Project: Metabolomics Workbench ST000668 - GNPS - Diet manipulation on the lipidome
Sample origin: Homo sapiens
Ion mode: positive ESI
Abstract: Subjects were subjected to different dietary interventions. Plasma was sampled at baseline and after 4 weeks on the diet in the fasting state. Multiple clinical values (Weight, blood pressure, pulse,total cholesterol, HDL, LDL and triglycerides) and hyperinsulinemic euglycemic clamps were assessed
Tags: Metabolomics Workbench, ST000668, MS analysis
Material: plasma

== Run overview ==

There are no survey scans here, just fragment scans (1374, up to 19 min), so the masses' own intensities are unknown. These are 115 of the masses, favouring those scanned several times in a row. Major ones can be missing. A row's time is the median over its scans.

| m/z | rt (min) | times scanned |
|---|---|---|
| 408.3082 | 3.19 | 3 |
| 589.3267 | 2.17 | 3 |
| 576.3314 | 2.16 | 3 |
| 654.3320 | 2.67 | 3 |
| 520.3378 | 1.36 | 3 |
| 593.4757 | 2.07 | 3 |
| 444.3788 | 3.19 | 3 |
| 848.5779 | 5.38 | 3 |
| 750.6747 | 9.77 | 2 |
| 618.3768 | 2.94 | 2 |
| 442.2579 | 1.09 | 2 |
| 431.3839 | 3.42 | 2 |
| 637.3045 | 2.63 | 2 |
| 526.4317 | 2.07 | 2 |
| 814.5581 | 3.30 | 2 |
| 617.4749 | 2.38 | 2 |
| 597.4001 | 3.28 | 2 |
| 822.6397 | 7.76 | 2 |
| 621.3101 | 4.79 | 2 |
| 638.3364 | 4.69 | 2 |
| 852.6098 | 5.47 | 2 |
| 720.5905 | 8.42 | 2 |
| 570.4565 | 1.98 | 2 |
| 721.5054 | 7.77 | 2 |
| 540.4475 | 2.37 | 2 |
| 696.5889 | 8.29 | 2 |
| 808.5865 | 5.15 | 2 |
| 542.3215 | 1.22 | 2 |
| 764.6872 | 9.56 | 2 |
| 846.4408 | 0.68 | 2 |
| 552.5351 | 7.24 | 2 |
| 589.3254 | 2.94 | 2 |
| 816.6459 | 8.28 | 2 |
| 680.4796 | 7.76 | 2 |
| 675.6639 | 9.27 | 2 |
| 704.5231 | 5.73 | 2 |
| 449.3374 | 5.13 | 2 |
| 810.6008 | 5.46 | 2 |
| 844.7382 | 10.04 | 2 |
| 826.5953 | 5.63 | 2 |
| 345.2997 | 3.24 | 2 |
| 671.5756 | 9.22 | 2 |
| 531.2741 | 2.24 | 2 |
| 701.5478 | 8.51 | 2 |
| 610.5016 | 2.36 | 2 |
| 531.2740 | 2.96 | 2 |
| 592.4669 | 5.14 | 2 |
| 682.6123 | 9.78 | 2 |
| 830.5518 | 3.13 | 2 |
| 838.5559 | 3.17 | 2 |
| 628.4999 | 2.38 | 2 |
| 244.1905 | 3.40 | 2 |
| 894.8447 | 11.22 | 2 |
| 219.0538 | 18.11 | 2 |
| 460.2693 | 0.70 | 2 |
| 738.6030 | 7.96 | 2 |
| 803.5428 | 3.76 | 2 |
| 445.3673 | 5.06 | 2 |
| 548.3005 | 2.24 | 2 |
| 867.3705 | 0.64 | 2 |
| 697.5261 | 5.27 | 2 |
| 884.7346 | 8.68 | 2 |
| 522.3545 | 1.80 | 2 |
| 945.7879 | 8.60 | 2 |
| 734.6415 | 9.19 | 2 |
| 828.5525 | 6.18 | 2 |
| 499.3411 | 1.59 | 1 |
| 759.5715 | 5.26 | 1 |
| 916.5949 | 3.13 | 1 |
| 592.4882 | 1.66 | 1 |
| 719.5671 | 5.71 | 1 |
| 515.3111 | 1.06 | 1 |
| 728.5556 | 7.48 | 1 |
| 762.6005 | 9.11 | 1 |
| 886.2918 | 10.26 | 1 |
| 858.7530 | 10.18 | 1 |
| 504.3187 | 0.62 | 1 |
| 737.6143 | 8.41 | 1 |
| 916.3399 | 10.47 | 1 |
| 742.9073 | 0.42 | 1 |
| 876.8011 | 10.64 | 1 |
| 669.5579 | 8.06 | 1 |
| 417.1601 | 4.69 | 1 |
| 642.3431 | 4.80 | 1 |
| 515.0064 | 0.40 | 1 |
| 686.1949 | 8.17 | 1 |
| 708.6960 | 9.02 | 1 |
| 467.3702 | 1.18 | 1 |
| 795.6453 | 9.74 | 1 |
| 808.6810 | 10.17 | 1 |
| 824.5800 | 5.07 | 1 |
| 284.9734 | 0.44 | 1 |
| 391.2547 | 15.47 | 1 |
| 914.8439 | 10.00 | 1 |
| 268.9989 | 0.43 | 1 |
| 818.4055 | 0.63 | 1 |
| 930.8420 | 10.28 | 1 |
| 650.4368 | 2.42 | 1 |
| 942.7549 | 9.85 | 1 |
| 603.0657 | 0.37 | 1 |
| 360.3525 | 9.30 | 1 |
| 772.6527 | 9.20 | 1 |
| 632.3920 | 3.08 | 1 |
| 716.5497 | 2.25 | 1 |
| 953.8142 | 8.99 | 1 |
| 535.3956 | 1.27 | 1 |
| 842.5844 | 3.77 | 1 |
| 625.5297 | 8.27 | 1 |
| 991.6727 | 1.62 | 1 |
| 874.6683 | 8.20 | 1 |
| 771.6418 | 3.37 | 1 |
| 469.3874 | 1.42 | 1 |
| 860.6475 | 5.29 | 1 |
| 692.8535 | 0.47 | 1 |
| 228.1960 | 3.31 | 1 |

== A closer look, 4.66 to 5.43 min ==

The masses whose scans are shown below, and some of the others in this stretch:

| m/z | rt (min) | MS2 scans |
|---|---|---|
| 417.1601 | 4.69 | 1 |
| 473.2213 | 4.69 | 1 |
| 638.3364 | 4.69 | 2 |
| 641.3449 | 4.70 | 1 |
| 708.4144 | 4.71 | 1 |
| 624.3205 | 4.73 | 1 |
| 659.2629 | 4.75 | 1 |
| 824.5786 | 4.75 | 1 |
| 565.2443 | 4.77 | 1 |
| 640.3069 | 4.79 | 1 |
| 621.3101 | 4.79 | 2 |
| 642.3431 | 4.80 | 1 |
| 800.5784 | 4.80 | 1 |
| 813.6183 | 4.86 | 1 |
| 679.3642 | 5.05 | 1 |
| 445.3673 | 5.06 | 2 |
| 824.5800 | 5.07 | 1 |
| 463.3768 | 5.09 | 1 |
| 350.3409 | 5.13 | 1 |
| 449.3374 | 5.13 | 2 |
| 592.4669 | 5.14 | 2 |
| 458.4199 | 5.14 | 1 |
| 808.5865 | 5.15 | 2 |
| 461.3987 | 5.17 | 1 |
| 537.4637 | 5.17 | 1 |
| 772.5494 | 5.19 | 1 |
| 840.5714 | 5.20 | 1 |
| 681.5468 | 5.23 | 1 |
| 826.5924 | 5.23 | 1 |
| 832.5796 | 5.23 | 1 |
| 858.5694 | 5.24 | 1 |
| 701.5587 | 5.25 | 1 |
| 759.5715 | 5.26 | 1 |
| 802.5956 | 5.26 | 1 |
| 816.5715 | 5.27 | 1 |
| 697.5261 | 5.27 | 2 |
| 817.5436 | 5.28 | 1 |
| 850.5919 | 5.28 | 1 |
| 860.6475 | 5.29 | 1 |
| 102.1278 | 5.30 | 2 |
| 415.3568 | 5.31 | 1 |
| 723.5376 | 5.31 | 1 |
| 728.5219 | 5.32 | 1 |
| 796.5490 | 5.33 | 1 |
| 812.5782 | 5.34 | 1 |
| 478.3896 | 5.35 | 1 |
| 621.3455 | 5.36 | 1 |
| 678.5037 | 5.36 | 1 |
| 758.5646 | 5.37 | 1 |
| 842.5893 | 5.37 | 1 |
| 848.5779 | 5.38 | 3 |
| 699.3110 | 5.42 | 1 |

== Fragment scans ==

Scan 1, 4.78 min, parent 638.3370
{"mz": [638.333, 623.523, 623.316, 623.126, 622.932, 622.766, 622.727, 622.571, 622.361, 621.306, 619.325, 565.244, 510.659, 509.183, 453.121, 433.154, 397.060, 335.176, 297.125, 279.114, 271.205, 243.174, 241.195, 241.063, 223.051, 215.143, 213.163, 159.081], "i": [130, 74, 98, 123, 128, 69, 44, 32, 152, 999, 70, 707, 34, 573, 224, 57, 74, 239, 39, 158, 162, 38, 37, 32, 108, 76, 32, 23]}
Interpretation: Peaks explained: 621.306 C33H51O7P2+, 565.244 C29H43O7P2+, 509.183 C25H35O7P2+, 453.121 C21H27O7P2+, 271.205 C19H27O+, 223.051 C11H12O3P+. Tentative composition C33H54NO7P2+. (p = 0.59).
Chance of each structure for C33H50O7P2 [M+NH4]+: CC(C)(C)c1ccc(OP2OCC3(CO2)COP(=O)(Oc2ccc(C(C)(C)C)cc2C(C)(C)C)OC3)c(C(C)(C)C)c1, p=0.39; other, p=0.61

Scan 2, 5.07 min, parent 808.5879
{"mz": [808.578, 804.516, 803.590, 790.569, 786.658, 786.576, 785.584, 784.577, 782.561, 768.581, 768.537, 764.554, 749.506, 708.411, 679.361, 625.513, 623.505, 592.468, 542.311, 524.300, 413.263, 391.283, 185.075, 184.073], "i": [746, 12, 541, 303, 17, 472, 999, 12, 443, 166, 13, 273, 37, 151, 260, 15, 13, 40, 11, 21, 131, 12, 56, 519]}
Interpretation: Tentative composition C46H83NO8P+. A better scan would help confirm this. Much of the strong signal is not assigned to this ion.

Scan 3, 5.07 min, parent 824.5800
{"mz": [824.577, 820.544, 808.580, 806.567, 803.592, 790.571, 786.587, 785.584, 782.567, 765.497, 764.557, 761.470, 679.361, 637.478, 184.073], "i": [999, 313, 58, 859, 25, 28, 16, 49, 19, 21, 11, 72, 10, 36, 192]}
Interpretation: Neutral losses: H2O to 806.567. Probably PC 38:5;O, C46H82NO9P, as [M+H]+. A better scan would help confirm this. (p = 0.71)

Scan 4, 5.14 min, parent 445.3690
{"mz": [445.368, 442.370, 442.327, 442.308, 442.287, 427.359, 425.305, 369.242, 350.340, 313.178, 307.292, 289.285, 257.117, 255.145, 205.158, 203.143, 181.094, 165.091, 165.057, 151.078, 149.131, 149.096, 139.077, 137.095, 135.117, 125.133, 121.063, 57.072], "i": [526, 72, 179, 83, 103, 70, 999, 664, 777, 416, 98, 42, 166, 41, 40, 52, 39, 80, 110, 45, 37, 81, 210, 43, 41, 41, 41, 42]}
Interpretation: Tentative composition C29H49O3+. A better scan would help confirm this. Much of the strong signal is not assigned to this ion.

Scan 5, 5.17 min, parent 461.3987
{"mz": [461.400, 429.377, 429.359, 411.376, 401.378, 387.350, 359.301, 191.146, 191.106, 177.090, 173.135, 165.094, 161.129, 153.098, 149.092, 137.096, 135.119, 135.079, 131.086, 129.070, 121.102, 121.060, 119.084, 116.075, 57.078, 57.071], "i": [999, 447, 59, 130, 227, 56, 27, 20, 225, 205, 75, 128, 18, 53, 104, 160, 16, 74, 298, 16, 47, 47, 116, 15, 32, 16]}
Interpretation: Neutral losses: C2H4O2 to 401.378. Assigned product ions: 401.378 C28H49O+, 191.106 C12H15O2+, 131.086 C10H11+. Tentative composition C30H53O3+.

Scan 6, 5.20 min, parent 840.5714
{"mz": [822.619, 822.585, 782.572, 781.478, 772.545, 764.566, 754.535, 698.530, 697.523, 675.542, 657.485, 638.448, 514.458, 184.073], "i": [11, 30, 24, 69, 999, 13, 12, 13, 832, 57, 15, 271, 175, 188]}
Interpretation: Tentatively the lipid PC 36:2;O2 (C44H84NO10P, [M+Na]+). Another ion of the same compound would help confirm this. (p = 0.65)

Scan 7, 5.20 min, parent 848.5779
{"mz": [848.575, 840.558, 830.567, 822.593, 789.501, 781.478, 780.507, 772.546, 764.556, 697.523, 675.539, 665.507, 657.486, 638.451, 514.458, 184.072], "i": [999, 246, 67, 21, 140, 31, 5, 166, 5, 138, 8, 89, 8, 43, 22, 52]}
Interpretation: Neutral losses: H2O to 830.567, C3H9N to 789.501. Fragment formulas: 830.567 C46H82NNaO8P+, 789.501 C43H75NaO9P+. Tentative composition C46H84NNaO9P+. (p = 0.71)

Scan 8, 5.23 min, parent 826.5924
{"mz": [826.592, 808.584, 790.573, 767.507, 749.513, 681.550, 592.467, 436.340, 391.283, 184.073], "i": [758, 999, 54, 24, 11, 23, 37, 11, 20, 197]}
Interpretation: Neutral losses: H2O to 808.584. Tentatively the lipid PC 38:4;O (C46H84NO9P, [M+H]+). Another ion of the same compound would help confirm this. (p = 0.65)

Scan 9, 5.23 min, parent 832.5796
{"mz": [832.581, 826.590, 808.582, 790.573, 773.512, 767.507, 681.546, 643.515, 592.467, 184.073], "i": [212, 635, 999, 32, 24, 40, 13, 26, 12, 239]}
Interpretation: Tentative composition C48H83NO8P+.

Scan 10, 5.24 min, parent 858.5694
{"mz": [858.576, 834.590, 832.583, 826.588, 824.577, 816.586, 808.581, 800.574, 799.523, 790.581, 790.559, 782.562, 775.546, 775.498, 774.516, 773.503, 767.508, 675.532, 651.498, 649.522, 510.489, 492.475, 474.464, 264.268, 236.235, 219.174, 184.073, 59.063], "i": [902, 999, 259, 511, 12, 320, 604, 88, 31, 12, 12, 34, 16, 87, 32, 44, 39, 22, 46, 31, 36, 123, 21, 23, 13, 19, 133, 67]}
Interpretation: Tentative composition C50H76N5O7+. Another ion of the same compound would help confirm this.

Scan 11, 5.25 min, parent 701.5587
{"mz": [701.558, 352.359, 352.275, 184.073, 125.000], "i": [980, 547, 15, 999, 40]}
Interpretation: Fragment formulas: 352.359 C23H46NO+, 184.073 C5H15NO4P+. [M+H]+ of SM 34:2;O2, C39H77N2O6P. (p = 0.93)

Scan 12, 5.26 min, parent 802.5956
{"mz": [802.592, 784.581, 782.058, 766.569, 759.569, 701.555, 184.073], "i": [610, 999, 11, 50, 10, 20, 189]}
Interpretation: Neutral losses: H2O to 784.581. Peaks explained: 784.581 C44H83NO8P+, 766.569 C44H81NO7P+, 184.073 C5H15NO4P+. Tentatively the lipid PC 36:2;O (C44H84NO9P, [M+H]+). (p = 0.76)

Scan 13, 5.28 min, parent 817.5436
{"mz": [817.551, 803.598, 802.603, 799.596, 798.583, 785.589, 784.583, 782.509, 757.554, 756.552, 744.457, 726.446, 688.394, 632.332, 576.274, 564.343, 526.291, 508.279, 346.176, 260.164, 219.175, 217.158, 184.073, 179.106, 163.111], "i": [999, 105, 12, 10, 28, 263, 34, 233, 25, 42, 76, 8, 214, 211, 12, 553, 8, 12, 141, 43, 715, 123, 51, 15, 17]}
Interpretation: Neutral losses: H2O + NH3 to 782.509. Assigned product ions: 564.343 C33H46N3O5+, 219.175 C15H23O+. Ion C48H73N4O7+, likely [M+NH4]+ of C48H69N3O7; structure open. (p = 0.73). Likely class: Benzene and substituted derivatives.
Chance of each structure for C48H69N3O7 [M+NH4]+: CC(C)(C)c1cc(Cn2c(=O)n(Cc3cc(C(C)(C)C)c(O)c(C(C)(C)C)c3)c(=O)n(C(O)c3cc(C(C)(C)C)c(O)c(C(C)(C)C)c3)c2=O)cc(C(C)(C)C)c1O (in silico), p=0.12; CC(C)(C)c1cc(Cn2c(=O)n(Cc3cc(C(C)(C)C)c(O)c(C(C)(C)C)c3)c(=O)n(Cc3cc(C(C)(C)C)c(O)c(C(C)(C)CO)c3)c2=O)cc(C(C)(C)C)c1O (in silico), p=0.04; other, p=0.84

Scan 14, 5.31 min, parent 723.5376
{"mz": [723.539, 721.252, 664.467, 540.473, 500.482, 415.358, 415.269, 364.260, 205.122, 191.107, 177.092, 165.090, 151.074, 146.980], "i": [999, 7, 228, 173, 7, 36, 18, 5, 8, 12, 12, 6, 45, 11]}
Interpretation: Comes out with scan 11, and the two masses fit one molecule, C39H77N2O6P, as [M+H]+ there and [M+Na]+ here. Neutral losses: C3H9N to 664.467. Peaks explained: 664.467 C36H68NNaO6P+, 151.074 C7H12NaO2+. Tentatively the lipid SM 34:2;O2 (C39H77N2O6P, [M+Na]+). (p = 0.53)

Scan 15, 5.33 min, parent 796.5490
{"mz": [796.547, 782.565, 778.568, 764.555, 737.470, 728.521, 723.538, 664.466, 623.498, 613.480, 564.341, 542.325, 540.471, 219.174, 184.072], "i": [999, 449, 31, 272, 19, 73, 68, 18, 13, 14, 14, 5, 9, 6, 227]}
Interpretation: Fragments: 737.470 C41H70O9P+, 728.521 C40H75NO8P+, 184.072 C5H15NO4P+. Tentative composition C44H79NO9P+.

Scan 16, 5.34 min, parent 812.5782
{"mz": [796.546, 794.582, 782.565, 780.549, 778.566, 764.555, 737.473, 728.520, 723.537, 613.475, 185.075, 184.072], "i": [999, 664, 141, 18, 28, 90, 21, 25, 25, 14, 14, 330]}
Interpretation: Neutral losses: CH2O to 782.565. Assigned ions: 796.546 C44H79NO9P+, 782.565 C44H81NO8P+, 184.072 C5H15NO4P+. Tentative composition C45H83NO9P+. (p = 0.62)

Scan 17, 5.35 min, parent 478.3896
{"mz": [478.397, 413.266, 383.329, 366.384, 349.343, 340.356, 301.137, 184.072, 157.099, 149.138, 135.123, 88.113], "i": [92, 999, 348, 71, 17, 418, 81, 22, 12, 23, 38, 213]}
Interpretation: Tentative composition C29H52NO4+. A better scan would help confirm this. Much of the strong signal is not assigned to this ion.

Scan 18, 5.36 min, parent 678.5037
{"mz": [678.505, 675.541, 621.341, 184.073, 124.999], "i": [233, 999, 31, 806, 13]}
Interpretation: Composition C36H73NO8P+; not identified further.

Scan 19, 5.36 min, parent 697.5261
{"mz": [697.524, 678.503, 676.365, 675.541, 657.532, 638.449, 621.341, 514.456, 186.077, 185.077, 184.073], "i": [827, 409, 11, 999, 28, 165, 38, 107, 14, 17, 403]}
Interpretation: Composition C37H75N2NaO6P+; not identified further. A better scan would help confirm this. (p = 0.92)

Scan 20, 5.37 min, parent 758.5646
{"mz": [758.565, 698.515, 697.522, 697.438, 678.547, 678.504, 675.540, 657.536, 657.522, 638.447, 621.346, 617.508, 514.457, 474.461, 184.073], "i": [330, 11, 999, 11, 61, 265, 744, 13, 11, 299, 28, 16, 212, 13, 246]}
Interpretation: Assigned product ions: 678.504 C36H73NO8P+, 184.073 C5H15NO4P+. Tentative composition C42H81NO8P+.

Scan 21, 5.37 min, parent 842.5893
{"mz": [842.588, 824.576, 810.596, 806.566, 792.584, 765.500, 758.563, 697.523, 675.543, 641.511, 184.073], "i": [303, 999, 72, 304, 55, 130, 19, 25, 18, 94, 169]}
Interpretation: Neutral losses: H2O to 824.576, 2 H2O to 806.566. No confident formula. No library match.

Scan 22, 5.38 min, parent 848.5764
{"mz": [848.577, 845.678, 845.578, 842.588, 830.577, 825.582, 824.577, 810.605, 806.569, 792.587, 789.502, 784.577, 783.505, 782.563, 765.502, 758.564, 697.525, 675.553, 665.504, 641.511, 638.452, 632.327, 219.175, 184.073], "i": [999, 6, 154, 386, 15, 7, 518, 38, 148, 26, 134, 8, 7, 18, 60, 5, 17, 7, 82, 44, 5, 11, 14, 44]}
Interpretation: Neutral losses: C2H2O to 806.569, C3H9N to 789.502. Tentative composition C46H84NNaO9P+.

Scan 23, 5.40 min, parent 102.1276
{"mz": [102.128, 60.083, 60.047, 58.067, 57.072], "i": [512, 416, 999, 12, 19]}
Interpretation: Tentative composition C6H16N+. Much of the strong signal is not assigned to this ion.

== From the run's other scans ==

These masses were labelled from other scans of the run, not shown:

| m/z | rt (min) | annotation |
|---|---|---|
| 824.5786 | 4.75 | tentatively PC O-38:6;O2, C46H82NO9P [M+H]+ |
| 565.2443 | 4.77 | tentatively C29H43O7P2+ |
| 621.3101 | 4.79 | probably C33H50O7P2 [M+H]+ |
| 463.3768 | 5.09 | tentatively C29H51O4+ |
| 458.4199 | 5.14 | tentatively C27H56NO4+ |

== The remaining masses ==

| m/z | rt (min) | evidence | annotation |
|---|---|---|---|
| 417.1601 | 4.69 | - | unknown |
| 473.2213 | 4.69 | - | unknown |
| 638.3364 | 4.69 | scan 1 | tentatively C33H54NO7P2+ |
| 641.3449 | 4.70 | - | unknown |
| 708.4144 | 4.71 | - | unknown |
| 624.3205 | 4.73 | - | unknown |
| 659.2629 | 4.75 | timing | probably [M+K]+ of the molecule that gives 621.3101 (C33H50O7P2) |
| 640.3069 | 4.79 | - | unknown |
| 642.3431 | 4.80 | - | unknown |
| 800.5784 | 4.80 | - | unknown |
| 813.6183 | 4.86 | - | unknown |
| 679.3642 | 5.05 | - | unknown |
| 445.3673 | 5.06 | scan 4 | tentatively C29H49O3+ (the spectrum may be mixed) |
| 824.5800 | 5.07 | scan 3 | likely PC 38:5;O, C46H82NO9P [M+H]+ |
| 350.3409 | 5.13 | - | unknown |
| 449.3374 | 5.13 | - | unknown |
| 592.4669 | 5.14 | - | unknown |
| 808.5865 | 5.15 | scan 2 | tentatively C46H83NO8P+ (the spectrum may be mixed) |
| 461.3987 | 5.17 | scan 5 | tentatively C30H53O3+ |
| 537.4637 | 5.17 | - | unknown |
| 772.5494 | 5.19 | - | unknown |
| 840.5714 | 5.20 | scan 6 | tentatively PC 36:2;O2, C44H84NO10P [M+Na]+ |
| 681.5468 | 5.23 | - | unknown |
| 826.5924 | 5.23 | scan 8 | tentatively PC 38:4;O, C46H84NO9P [M+H]+ |
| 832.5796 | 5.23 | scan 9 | tentatively C48H83NO8P+ |
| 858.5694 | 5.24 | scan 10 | tentatively C50H76N5O7+ |
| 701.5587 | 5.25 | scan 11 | SM 34:2;O2, C39H77N2O6P [M+H]+ |
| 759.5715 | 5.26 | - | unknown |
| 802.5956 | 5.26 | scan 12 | tentatively PC 36:2;O, C44H84NO9P [M+H]+ |
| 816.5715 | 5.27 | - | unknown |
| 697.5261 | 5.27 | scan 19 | probably C37H75N2NaO6P+ |
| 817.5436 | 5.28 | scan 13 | probably C48H69N3O7 [M+NH4]+ |
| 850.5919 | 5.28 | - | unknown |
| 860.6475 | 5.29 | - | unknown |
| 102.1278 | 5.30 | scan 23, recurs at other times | tentatively C6H16N+ (the spectrum may be mixed) (perhaps background, or a peak's tail) |
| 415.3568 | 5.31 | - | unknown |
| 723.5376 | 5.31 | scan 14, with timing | probably [M+Na]+ of the molecule that gives 701.5587 (SM 34:2;O2) |
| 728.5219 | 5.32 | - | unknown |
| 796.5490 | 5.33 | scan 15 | tentatively C44H79NO9P+ |
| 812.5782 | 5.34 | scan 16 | tentatively C45H83NO9P+ |
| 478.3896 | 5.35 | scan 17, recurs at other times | tentatively C29H52NO4+ (the spectrum may be mixed) (perhaps background, or a peak's tail) |
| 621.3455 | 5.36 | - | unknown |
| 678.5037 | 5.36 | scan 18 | probably C36H73NO8P+ |
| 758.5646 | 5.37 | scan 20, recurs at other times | tentatively C42H81NO8P+ (perhaps background, or a peak's tail) |
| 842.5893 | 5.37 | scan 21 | unknown |
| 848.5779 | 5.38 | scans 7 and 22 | tentatively C46H84NNaO9P+ |
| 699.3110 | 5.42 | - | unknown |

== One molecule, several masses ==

- At 4.79 min, 2 masses probably come from one molecule, C33H50O7P2: 621.3101 [M+H]+ and 659.2629 [M+K]+.
- At 5.25 min, 2 masses probably come from one molecule, SM 34:2;O2 (C39H77N2O6P): 701.5587 [M+H]+ and 723.5376 [M+Na]+.